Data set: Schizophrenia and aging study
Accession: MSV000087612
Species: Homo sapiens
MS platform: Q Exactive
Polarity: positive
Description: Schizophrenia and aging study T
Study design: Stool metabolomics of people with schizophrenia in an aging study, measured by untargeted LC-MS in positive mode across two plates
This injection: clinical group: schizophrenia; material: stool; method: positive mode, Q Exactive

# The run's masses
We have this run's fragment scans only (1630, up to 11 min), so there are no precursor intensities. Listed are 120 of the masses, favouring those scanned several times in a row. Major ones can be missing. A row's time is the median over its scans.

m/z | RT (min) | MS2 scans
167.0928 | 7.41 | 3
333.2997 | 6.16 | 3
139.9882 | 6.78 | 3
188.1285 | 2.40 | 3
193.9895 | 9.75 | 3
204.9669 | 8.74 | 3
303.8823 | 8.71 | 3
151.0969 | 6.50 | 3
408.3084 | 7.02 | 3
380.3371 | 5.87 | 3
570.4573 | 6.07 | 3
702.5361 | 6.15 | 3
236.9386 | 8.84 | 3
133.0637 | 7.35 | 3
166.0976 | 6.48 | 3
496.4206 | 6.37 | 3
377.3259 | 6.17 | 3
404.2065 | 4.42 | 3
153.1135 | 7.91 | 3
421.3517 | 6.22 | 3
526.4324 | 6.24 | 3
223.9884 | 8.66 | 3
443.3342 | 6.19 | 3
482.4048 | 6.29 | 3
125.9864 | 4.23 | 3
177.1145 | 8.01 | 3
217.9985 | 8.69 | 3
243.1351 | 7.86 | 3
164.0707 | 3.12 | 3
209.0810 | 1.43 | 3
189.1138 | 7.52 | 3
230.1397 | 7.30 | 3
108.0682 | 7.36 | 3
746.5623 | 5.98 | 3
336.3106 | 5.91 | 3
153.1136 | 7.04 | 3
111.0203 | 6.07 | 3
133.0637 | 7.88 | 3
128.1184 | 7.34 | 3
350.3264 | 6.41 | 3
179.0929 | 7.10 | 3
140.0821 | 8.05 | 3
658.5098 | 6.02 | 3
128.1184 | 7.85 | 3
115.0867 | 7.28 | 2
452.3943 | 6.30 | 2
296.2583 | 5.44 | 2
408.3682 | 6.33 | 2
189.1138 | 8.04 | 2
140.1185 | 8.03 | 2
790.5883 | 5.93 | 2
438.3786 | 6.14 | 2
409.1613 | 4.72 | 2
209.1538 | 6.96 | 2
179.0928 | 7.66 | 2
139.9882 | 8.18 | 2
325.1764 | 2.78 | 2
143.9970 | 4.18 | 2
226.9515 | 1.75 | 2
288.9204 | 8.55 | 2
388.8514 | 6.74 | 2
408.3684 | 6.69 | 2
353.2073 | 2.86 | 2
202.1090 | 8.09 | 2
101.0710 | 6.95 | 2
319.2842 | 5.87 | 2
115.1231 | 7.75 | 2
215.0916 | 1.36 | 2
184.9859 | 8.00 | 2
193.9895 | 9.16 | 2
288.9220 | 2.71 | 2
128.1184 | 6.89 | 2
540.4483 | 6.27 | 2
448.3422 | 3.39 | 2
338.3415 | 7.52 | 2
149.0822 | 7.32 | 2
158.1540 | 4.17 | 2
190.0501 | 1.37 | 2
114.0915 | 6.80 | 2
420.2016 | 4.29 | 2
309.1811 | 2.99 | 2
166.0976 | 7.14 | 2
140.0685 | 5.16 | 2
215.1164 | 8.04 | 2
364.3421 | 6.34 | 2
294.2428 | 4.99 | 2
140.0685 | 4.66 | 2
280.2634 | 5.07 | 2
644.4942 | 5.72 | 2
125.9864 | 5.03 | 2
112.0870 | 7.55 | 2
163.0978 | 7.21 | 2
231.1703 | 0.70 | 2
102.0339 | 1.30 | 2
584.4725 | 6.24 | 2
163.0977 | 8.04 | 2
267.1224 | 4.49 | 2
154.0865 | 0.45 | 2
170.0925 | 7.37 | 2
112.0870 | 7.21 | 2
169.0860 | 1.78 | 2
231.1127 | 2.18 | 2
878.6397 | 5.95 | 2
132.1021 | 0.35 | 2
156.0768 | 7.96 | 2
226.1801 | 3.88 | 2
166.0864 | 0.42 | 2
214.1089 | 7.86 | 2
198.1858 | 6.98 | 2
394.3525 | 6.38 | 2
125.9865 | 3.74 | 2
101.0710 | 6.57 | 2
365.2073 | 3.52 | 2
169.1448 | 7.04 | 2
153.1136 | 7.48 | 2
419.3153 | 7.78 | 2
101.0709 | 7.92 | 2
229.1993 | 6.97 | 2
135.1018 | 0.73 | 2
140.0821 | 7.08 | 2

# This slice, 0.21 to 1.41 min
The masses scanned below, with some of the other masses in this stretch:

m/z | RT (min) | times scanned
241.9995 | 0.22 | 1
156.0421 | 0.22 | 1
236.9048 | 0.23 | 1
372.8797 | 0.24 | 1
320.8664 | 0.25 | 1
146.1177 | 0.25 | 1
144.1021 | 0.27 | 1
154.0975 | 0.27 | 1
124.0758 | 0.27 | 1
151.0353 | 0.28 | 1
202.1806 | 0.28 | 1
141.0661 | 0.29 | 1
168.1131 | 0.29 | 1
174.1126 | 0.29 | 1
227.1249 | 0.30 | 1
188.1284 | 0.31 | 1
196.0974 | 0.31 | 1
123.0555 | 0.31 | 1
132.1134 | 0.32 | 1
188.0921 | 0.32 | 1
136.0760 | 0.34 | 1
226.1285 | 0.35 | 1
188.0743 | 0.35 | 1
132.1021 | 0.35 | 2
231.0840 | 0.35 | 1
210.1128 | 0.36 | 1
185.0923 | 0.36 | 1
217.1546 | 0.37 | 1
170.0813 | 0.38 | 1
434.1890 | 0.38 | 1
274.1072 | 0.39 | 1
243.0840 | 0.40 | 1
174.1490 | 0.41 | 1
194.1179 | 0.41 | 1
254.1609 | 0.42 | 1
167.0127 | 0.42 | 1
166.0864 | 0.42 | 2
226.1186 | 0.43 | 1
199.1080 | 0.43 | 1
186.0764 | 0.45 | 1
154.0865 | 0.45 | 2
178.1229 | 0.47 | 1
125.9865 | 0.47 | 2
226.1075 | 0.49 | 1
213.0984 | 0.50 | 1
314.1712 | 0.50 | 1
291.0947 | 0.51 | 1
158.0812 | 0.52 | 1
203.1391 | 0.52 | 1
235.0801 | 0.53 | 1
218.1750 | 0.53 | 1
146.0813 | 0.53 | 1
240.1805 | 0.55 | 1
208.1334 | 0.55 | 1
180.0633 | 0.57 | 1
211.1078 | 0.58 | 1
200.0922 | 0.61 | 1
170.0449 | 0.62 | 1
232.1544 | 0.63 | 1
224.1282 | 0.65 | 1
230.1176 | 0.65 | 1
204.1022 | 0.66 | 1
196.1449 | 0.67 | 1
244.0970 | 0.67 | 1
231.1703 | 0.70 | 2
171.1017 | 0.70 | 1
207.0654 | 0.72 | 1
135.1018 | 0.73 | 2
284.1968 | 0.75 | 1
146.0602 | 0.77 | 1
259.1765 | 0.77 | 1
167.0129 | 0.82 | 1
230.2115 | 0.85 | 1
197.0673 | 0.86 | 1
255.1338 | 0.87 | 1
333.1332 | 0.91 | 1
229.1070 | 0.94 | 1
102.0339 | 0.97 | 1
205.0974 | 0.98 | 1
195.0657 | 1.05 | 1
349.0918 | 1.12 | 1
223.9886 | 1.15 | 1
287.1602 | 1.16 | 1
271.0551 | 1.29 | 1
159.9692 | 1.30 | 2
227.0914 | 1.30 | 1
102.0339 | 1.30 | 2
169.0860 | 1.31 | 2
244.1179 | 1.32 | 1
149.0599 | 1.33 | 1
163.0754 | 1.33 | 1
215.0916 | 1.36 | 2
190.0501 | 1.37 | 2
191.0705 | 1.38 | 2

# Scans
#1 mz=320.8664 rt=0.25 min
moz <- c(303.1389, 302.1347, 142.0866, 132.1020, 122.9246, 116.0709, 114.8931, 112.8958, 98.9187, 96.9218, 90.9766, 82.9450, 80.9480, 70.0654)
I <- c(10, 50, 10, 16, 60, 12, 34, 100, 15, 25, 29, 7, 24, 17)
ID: Reads as inorganic or metal-containing ion. This scan alone may not settle the call.

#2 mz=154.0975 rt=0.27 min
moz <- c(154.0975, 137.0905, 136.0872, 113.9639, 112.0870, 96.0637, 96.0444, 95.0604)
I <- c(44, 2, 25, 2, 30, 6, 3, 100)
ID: Likely N-Acetylhistamine, CC(=O)NCCc1c[nH]cn1 (C7H11N3O, [M+H]+).
Chance of each structure for C7H11N3O [M+H]+:
N-Acetylhistamine, CC(=O)NCCc1c[nH]cn1 88%
something else 12%
Assigned peaks:
95.0604 C5H7N2+ (piece *CCc1c[nH]cn1)
112.0870 C5H10N3+ loss of C2H2O
136.0872 C7H10N3+ loss of H2O
154.0975 C7H12N3O+ precursor

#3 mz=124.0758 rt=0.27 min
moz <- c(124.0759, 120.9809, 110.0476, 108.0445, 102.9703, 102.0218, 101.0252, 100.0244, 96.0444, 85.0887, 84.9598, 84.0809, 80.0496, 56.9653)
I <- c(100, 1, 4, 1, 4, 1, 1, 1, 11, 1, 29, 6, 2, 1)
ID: C7H10NO+; most likely C7H9NO as [M+H]+. No structure assigned.

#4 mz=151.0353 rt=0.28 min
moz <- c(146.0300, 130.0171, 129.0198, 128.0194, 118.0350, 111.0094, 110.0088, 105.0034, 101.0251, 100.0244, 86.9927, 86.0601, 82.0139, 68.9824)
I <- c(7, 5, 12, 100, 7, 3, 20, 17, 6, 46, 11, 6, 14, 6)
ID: Reads as magnesium adduct ion (MgC5H7N2O2+).

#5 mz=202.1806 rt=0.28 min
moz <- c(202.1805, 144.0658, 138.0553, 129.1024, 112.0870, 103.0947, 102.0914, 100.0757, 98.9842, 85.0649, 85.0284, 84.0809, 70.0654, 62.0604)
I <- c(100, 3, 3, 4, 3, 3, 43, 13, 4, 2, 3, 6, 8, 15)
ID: Tentatively 4-Hydroxy-1-(2-hydroxyethyl)-2,2,6,6-tetramethylpiperidine, CC1(C)CC(O)CC(C)(C)N1CCO or a related isomer (C11H23NO2, [M+H]+).
Chance of each structure for C11H23NO2 [M+H]+:
4-Hydroxy-1-(2-hydroxyethyl)-2,2,6,6-tetramethylpiperidine, CC1(C)CC(O)CC(C)(C)N1CCO 26%
something else 74%
Assigned peaks:
62.0604 C2H8NO+
70.0654 C4H8N+
84.0809 C5H10N+
85.0284 C4H5O2+
85.0649 C5H9O+
100.0757 C5H10NO+
102.0914 C5H12NO+
202.1805 C11H24NO2+ precursor

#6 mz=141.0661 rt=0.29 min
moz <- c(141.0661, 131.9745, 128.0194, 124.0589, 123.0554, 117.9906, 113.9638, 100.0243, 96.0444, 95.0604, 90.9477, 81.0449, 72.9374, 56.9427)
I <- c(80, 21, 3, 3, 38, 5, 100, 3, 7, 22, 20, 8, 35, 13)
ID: Tentative composition C6H9N2O2+. Some main peaks are unassigned, so the spectrum may be mixed.

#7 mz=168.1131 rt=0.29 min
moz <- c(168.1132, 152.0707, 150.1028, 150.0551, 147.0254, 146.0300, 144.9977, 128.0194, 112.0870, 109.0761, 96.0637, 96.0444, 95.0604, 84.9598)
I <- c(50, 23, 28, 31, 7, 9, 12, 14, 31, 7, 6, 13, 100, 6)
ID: C8H14N3O+; most likely C8H13N3O as [M+H]+. No structure assigned. This scan alone may not settle the call.
Chance of each structure for C8H13N3O [M+H]+:
N-[2-(1H-imidazol-5-yl)ethyl]propanamide, CCC(=O)NCCc1cnc[nH]1 (in silico) 16%
something else 84%
Assigned peaks:
95.0604 C5H7N2+ loss of C3H7NO
96.0444 C5H6NO+ loss of C3H8N2
109.0761 C6H9N2+ loss of C2H5NO
112.0870 C5H10N3+ loss of C3H4O
150.1028 C8H12N3+ loss of H2O
168.1132 C8H14N3O+ precursor

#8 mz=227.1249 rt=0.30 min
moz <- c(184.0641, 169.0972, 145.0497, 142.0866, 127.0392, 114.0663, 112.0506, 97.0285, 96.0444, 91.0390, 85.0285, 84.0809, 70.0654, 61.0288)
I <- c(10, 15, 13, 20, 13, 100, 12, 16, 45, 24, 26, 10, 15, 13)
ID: Possibly a dimer of the ion at 114.0663. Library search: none. Candidate ion formulas, none certain: C8H15N6O2+ 0.22. By mass alone: 169.0972 C8H13N2O2+, 114.0663 C4H8N3O+, 112.0506 C4H6N3O+, 91.0390 C3H7O3+, 84.0809 C5H10N+, 61.0288 C2H5O2+.

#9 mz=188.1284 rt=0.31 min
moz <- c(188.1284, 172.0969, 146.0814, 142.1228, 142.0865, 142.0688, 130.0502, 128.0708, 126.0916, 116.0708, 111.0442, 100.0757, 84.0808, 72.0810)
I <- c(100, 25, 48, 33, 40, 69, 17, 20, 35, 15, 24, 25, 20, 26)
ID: C9H18NO3+; most likely C9H17NO3 as [M+H]+. No structure assigned.
Assigned peaks:
72.0810 C4H10N+
84.0808 C5H10N+
100.0757 C5H10NO+ loss of C4H8O2
111.0442 C6H7O2+
116.0708 C5H10NO2+ loss of C4H8O
126.0916 C7H12NO+ loss of C2H6O2
128.0708 C6H10NO2+ loss of C3H8O
130.0502 C5H8NO3+ loss of C4H10
142.0865 C7H12NO2+ loss of C2H6O
142.1228 C8H16NO+ loss of CH2O2
146.0814 C6H12NO3+ loss of C3H6
172.0969 C8H14NO3+ loss of CH4
188.1284 C9H18NO3+ precursor

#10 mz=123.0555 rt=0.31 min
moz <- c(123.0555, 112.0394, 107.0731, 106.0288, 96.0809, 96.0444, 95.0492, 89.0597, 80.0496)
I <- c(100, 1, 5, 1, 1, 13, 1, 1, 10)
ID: C6H7N2O+; most likely C6H6N2O as [M+H]+. No structure assigned.
Chance of each structure for C6H6N2O [M+H]+:
Nicotinamide, NC(=O)c1cccnc1 36%
2-methanimidoylpyridin-3-ol, N=Cc1ncccc1O 14%
4H-pyrrolo[1,2-e][1,2,5]oxadiazine, C1=NOc2cccn2C1 8%
2-(methylideneamino)pyridin-3-ol, C=Nc1ncccc1O 5%
6-methanimidoylpyridin-3-ol, N=Cc1ccc(O)cn1 5%
something else 32%
Assigned peaks:
80.0496 C5H6N+ loss of HNCO
96.0444 C5H6NO+ loss of HCN
106.0288 C6H4NO+ loss of NH3
123.0555 C6H7N2O+ precursor

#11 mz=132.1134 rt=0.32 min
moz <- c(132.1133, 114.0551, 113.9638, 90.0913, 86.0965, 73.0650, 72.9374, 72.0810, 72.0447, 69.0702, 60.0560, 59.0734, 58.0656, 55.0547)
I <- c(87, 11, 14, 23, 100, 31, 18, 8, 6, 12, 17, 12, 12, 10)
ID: C5H14N3O+; most likely C5H13N3O as [M+H]+. No structure assigned.

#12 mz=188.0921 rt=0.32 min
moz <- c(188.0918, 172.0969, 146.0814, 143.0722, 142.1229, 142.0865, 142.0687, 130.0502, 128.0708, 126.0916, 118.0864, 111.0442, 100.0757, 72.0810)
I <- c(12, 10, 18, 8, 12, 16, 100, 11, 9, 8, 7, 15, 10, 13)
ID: Tentative composition C8H14NO4+. This scan alone may not settle the call.

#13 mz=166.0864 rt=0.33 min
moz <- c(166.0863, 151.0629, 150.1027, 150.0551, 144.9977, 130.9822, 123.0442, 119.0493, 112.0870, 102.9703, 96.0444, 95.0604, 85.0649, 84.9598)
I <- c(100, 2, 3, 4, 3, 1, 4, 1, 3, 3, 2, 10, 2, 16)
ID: C9H12NO2+; most likely C9H11NO2 as [M+H]+. No structure assigned.

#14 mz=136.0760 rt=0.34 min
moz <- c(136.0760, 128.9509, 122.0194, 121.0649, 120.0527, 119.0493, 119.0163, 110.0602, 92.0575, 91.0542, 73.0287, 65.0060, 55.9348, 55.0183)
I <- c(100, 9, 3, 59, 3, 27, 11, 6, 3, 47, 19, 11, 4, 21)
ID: The ion is C8H10NO+. Possibly formed in the source.

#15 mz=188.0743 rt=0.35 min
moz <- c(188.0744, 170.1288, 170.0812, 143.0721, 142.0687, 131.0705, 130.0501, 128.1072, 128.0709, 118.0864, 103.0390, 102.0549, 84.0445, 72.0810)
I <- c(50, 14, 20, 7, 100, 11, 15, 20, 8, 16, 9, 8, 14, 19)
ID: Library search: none. Candidate ion formulas, none certain: C8H14NO2S+ 0.65. If C8H14NO2S+: peaks explained: 142.0687 C7H12NS+, 128.1072 C7H14NO+, 128.0709 C6H10NO2+, 118.0864 C5H12NO2+, 102.0549 C4H8NO2+, 84.0445 C4H6NO+, 72.0810 C4H10N+. Neutral losses: CH2O2 to 142.0687.

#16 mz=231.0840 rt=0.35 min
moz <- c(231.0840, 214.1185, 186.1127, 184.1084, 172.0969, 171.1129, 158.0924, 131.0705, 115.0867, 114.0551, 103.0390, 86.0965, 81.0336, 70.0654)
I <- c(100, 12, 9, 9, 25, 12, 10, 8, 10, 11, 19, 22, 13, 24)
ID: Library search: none. No formula scored well. By mass alone: 158.0924 C6H12N3O2+, 131.0705 C6H11O3+, 115.0867 C5H11N2O+, 114.0551 C5H8NO2+, 103.0390 C4H7O3+, 81.0336 C5H5O+, 70.0654 C4H8N+. Often a marker: 70.0654 (proline immonium); isomers are possible.

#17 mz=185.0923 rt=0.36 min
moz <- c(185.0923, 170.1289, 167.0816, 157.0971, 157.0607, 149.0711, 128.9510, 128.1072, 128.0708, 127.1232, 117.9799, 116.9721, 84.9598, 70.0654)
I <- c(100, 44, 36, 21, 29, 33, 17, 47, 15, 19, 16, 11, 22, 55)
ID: C8H13N2O3+; most likely C8H12N2O3 as [M+H]+. No structure assigned.
Assigned peaks:
70.0654 C4H8N+
128.0708 C6H10NO2+ loss of C2H3NO
149.0711 C8H9N2O+ loss of 2 H2O
157.0607 C6H9N2O3+ loss of C2H4
157.0971 C7H13N2O2+ loss of CO
167.0816 C8H11N2O2+ loss of H2O
185.0923 C8H13N2O3+ precursor

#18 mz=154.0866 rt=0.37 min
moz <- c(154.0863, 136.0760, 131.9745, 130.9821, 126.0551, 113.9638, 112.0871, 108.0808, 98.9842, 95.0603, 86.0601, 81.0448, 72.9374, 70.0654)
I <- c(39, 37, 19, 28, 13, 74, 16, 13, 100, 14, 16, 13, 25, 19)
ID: Tentative composition C8H12NO2+. This scan alone may not settle the call.

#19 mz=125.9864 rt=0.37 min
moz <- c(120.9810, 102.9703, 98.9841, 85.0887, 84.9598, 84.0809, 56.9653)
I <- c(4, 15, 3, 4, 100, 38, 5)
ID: Reads as inorganic or metal-containing ion.

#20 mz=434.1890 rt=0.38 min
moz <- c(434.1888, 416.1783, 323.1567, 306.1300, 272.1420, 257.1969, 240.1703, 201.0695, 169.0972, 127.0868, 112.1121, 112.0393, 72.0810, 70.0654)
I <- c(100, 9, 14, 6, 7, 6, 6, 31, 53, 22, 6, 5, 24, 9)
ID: C17H32N5O4S2+; most likely C17H31N5O4S2 as [M+H]+. No structure assigned. Class: Carboxylic acids and derivatives.
Assigned peaks:
70.0654 C4H8N+
72.0810 C4H10N+
112.0393 C5H6NO2+
112.1121 C7H14N+
127.0868 C6H11N2O+
169.0972 C8H13N2O2+
240.1703 C12H22N3O2+
257.1969 C12H25N4O2+
272.1420 C12H22N3O2S+
306.1300 C12H24N3O2S2+
323.1567 C12H27N4O2S2+
416.1783 C17H30N5O3S2+ loss of H2O
434.1888 C17H32N5O4S2+ precursor

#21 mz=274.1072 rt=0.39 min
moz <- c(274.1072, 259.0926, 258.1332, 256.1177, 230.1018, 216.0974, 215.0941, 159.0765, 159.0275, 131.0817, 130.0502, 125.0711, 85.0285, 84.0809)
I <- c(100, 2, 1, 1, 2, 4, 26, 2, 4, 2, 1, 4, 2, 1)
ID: Tentative composition C15H16NO4+. This scan alone may not settle the call.
Assigned peaks:
84.0809 C5H10N+
85.0285 C4H5O2+
130.0502 C5H8NO3+
215.0941 C13H13NO2+•
274.1072 C15H16NO4+ precursor

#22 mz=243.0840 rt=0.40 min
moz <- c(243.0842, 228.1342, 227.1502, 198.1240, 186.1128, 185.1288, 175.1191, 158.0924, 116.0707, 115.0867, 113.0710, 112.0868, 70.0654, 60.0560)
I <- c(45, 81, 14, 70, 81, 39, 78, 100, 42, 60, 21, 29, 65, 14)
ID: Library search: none. No formula scored well. By mass alone: 113.0710 C5H9N2O+, 112.0868 C5H10N3+, 70.0654 C4H8N+. Often a marker: 70.0654 (proline immonium); isomers are possible.

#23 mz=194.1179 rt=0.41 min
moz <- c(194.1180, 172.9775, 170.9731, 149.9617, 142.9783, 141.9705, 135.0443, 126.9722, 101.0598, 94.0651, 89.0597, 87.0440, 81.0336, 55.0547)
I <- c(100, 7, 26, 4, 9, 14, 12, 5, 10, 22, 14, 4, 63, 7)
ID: Tentative composition C11H16NO2+.
Assigned peaks:
55.0547 C4H7+
81.0336 C5H5O+
87.0440 C4H7O2+
94.0651 C6H8N+
101.0598 C5H9O2+ loss of C6H7N
135.0443 C8H7O2+ loss of C3H9N
194.1180 C11H16NO2+ precursor

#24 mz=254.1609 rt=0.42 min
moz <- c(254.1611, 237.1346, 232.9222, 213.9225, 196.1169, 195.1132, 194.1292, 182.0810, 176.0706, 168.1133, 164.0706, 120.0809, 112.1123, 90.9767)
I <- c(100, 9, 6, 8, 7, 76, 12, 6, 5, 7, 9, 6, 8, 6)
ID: Tentative composition C11H20N5O2+.
Chance of each structure for C11H19N5O2 [M+H]+:
Verpacamide A, NC(N)=NCCCC1NC(=O)C2CCCN2C1=O 31%
something else 69%
Assigned peaks:
112.1123 C7H14N+
120.0809 C8H10N+
164.0706 C9H10NO2+ loss of C2H10N4
168.1133 C8H14N3O+ loss of C3H6N2O
194.1292 C10H16N3O+ loss of CH4N2O
195.1132 C10H15N2O2+ loss of CH5N3
237.1346 C11H17N4O2+ loss of NH3
254.1611 C11H20N5O2+ precursor

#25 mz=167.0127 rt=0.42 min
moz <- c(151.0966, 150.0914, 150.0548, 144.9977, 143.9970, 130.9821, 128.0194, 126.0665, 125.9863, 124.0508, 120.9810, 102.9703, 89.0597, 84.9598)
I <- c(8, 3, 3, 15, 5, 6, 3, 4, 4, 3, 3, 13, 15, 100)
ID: Reads as inorganic or metal-containing ion.

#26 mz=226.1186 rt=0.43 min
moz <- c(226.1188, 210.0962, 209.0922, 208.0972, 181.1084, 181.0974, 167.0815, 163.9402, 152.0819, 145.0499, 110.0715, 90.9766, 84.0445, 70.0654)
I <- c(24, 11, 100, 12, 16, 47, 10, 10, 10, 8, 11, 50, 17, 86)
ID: C10H16N3O3+; most likely C10H15N3O3 as [M+H]+. No structure assigned.
Assigned peaks:
70.0654 C4H8N+
84.0445 C4H6NO+
110.0715 C5H8N3+
152.0819 C7H10N3O+ loss of C3H6O2
167.0815 C8H11N2O2+ loss of C2H5NO
181.0974 C9H13N2O2+ loss of CH3NO
209.0922 C10H13N2O3+ loss of NH3
226.1188 C10H16N3O3+ precursor

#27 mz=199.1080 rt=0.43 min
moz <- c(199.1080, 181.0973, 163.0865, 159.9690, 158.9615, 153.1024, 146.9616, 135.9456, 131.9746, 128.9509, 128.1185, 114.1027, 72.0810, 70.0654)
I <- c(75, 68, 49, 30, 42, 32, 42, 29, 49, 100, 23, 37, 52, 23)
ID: Tentative composition C9H15N2O3+. Some main peaks are unassigned, so the spectrum may be mixed.

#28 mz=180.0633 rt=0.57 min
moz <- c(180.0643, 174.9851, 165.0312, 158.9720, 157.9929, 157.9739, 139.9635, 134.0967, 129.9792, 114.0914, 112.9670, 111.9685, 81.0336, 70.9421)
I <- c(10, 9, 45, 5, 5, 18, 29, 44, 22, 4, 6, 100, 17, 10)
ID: The ion is C7H11NNaO3+. Another ion of the same compound would help confirm this. Some main peaks are unassigned, so the spectrum may be mixed.

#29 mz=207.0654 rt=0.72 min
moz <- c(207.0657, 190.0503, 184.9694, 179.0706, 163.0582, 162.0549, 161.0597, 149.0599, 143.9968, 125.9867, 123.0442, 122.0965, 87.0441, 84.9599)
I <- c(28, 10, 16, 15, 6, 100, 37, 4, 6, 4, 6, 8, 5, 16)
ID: Reads as calcium adduct ion (CaC5H15N2O4+).

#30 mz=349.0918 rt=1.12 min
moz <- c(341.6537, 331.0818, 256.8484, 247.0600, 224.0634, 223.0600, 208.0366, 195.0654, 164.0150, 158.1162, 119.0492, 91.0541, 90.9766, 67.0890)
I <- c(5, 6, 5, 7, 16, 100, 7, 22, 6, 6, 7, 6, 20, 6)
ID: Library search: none. Candidate ion formulas, none certain: C17H17O8+ 0.95. The first would be C17H16O8 as [M+H]+. If C17H17O8+: peaks explained: 331.0818 C17H15O7+, 247.0600 C13H11O5+, 223.0600 C11H11O5+, 195.0654 C10H11O4+, 119.0492 C8H7O+, 91.0541 C7H7+.

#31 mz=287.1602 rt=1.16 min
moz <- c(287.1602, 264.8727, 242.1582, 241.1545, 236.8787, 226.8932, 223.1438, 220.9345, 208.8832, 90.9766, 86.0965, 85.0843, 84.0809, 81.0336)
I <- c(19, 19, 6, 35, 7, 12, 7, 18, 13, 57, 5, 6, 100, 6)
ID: Tentative composition C13H23N2O5+. Another ion of the same compound would help confirm this.
Assigned peaks:
81.0336 C5H5O+
84.0809 C5H10N+
86.0965 C5H12N+
223.1438 C12H19N2O2+ loss of CH2O2 + H2O
241.1545 C12H21N2O3+ loss of CH2O2
287.1602 C13H23N2O5+ precursor

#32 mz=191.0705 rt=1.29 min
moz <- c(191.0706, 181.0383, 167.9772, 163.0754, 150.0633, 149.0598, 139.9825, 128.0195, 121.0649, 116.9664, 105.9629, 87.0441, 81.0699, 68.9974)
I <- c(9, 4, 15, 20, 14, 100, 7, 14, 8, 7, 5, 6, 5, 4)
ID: The ion is C11H11O3+. Possibly formed in the source.
Assigned peaks:
87.0441 C4H7O2+
121.0649 C8H9O+ loss of C3H2O2
149.0598 C9H9O2+ loss of C2H2O
163.0754 C10H11O2+ loss of CO
191.0706 C11H11O3+ precursor

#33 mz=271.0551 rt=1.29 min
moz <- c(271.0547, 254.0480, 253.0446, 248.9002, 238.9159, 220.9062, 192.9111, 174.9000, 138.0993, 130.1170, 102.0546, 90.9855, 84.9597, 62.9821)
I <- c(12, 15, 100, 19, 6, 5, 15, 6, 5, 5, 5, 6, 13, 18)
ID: Reads as inorganic or metal-containing ion.

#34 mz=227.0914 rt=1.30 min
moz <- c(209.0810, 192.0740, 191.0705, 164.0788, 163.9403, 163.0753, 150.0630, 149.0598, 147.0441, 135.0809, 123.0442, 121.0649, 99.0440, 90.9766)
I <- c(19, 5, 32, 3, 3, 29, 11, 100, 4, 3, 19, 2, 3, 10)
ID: Tentatively 4-Hydroxy-5-(3,5-dihydroxyphenyl)valeric acid, O=C(O)CCC(O)Cc1cc(O)cc(O)c1 or a related isomer (C11H14O5, [M+H]+).
Chance of each structure for C11H14O5 [M+H]+:
4-Hydroxy-5-(3,5-dihydroxyphenyl)valeric acid, O=C(O)CCC(O)Cc1cc(O)cc(O)c1 40%
4-(2,4-dihydroxyphenyl)-4-hydroxypentanoic acid, CC(O)(CCC(=O)O)c1ccc(O)cc1O 5%
4-(3,5-dihydroxyphenyl)-4-hydroxypentanoic acid, CC(O)(CCC(=O)O)c1cc(O)cc(O)c1 5%
something else 50%
Assigned peaks:
123.0442 C7H7O2+
149.0598 C9H9O2+ loss of C2H6O3
163.0753 C10H11O2+ loss of CH2O2 + H2O
191.0705 C11H11O3+ loss of 2 H2O
209.0810 C11H13O4+ loss of H2O

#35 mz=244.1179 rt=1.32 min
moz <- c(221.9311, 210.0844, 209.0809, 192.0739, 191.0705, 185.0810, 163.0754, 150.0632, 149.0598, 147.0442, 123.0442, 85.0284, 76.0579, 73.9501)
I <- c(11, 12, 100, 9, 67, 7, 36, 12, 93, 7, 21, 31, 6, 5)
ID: Appears at about the same time as scan 34, and together they fit one molecule, C11H14O5, as [M+H]+ there and [M+NH4]+ here. That would make the ion C11H18NO5+.
Chance of each structure for C11H14O5 [M+NH4]+:
4-Hydroxy-5-(3,5-dihydroxyphenyl)valeric acid, O=C(O)CCC(O)Cc1cc(O)cc(O)c1 21%
something else 79%
Assigned peaks:
85.0284 C4H5O2+
123.0442 C7H7O2+
147.0442 C9H7O2+
149.0598 C9H9O2+
163.0754 C10H11O2+
185.0810 C9H13O4+ loss of C2H5NO
191.0705 C11H11O3+ loss of 2 H2O + NH3
209.0809 C11H13O4+ loss of H2O + NH3

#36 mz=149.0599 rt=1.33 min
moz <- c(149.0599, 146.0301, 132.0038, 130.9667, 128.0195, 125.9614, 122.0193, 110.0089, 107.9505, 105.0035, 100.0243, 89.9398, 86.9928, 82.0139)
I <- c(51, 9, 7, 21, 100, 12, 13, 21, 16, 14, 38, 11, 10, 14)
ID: Tentative composition C9H9O2+. Possibly formed in the source. Some main peaks are unassigned, so the spectrum may be mixed.

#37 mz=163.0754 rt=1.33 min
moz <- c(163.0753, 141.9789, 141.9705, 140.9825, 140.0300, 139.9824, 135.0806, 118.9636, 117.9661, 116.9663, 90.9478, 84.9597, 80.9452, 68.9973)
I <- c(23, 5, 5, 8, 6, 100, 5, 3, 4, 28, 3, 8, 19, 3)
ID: Tentative composition C10H11O2+. Another ion of the same compound would help confirm this. Some main peaks are unassigned, so the spectrum may be mixed.

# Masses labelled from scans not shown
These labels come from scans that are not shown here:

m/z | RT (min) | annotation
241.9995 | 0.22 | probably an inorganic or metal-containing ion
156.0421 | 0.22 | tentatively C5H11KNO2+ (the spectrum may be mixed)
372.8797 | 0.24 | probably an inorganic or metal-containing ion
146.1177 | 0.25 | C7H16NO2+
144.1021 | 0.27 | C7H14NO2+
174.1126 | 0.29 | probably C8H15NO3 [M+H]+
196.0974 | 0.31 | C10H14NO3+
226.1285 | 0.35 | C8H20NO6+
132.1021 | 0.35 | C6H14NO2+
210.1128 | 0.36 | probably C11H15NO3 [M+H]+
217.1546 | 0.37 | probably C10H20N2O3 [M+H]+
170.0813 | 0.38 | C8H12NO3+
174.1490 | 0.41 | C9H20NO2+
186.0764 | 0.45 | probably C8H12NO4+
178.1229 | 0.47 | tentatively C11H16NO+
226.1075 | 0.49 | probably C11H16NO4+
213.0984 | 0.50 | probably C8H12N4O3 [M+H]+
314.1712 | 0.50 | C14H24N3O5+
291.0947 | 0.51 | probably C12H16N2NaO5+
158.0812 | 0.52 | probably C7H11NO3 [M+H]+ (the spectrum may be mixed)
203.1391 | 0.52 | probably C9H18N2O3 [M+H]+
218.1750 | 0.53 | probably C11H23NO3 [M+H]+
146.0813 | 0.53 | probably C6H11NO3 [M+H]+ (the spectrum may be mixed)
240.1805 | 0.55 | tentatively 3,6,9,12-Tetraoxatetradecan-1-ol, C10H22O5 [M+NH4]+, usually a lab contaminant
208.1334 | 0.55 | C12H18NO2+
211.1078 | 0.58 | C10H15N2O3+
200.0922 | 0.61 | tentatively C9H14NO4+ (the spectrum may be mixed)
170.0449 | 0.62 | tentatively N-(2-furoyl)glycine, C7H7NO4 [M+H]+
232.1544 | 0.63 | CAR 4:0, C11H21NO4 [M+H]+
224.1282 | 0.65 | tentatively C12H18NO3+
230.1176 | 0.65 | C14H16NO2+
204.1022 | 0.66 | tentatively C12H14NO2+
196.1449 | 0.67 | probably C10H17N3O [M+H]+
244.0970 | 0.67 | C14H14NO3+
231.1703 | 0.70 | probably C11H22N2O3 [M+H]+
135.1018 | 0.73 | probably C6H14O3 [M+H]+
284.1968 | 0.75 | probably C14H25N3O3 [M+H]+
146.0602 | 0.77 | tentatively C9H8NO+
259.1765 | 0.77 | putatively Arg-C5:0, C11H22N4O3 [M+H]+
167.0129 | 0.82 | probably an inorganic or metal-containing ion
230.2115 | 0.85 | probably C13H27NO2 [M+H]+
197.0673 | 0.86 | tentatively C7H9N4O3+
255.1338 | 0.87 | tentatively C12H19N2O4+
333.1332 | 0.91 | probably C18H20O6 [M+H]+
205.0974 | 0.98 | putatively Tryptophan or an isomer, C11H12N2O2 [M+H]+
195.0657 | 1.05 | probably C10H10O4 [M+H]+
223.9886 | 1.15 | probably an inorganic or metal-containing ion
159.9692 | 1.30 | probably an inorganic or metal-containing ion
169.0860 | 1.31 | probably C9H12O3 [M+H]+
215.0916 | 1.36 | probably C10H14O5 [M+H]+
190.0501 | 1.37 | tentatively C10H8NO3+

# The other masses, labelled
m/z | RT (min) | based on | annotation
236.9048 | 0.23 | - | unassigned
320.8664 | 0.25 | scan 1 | probably an inorganic or metal-containing ion
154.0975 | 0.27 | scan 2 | likely N-Acetylhistamine, C7H11N3O [M+H]+
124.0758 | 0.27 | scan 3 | probably C7H9NO [M+H]+
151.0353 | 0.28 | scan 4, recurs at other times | probably a magnesium adduct ion (perhaps background, or a peak's tail)
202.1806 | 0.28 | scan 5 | tentatively 4-Hydroxy-1-(2-hydroxyethyl)-2,2,6,6-tetramethylpiperidine or an isomer, C11H23NO2 [M+H]+, usually a lab contaminant
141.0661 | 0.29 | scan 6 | tentatively C6H9N2O2+ (the spectrum may be mixed)
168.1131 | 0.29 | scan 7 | probably C8H13N3O [M+H]+
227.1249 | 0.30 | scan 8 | unassigned
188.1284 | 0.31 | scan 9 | probably C9H17NO3 [M+H]+
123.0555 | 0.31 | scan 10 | probably C6H6N2O [M+H]+
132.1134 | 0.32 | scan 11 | probably C5H13N3O [M+H]+
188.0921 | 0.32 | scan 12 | tentatively C8H14NO4+
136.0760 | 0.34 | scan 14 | probably C8H10NO+
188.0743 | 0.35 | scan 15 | unassigned
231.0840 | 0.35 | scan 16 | unassigned
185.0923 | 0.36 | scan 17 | probably C8H12N2O3 [M+H]+
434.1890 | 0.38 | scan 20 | probably C17H31N5O4S2 [M+H]+
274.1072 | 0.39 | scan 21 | tentatively C15H16NO4+
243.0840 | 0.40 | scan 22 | unassigned
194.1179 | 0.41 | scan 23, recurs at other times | tentatively C11H16NO2+ (perhaps background, or a peak's tail)
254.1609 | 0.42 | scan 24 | tentatively C11H20N5O2+
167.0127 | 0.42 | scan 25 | probably an inorganic or metal-containing ion
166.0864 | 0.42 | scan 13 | probably C9H11NO2 [M+H]+
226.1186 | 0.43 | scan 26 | probably C10H15N3O3 [M+H]+
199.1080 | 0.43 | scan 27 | tentatively C9H15N2O3+ (the spectrum may be mixed)
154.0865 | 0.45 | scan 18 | tentatively C8H12NO2+
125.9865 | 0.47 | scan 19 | probably an inorganic or metal-containing ion
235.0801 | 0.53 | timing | probably [M+Na]+ of the molecule that gives 213.0984 (C8H12N4O3)
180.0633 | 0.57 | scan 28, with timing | probably [M+Na]+ of the molecule that gives 158.0812 (C7H11NO3)
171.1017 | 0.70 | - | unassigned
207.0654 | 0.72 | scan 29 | probably a calcium adduct ion
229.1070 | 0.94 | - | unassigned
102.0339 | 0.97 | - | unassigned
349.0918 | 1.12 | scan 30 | unassigned
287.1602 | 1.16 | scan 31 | tentatively C13H23N2O5+
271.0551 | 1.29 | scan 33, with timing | probably [M+2Na-H]+ of the molecule that gives 227.0914 (C11H14O5)
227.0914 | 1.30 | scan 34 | tentatively 4-Hydroxy-5-(3,5-dihydroxyphenyl)valeric acid or an isomer, C11H14O5 [M+H]+
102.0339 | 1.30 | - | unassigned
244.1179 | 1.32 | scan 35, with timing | probably [M+NH4]+ of the molecule that gives 227.0914 (C11H14O5)
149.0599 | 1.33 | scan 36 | tentatively C9H9O2+ (the spectrum may be mixed)
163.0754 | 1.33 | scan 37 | tentatively C10H11O2+ (the spectrum may be mixed)
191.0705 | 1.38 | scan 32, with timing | probably [M+H-2H2O]+ of the molecule that gives 227.0914 (C11H14O5)

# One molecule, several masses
- At 0.50 min, 2 masses probably come from one molecule, C8H12N4O3: 213.0984 [M+H]+ and 235.0801 [M+Na]+.
- At 0.52 min, 2 masses probably come from one molecule, C7H11NO3: 158.0812 [M+H]+ and 180.0633 [M+Na]+.
- At 1.30 min, 4 masses probably come from one molecule, tentatively 4-Hydroxy-5-(3,5-dihydroxyphenyl)valeric acid or an isomer (C11H14O5): 227.0914 [M+H]+, 244.1179 [M+NH4]+, 191.0705 [M+H-2H2O]+ and 271.0551 [M+2Na-H]+.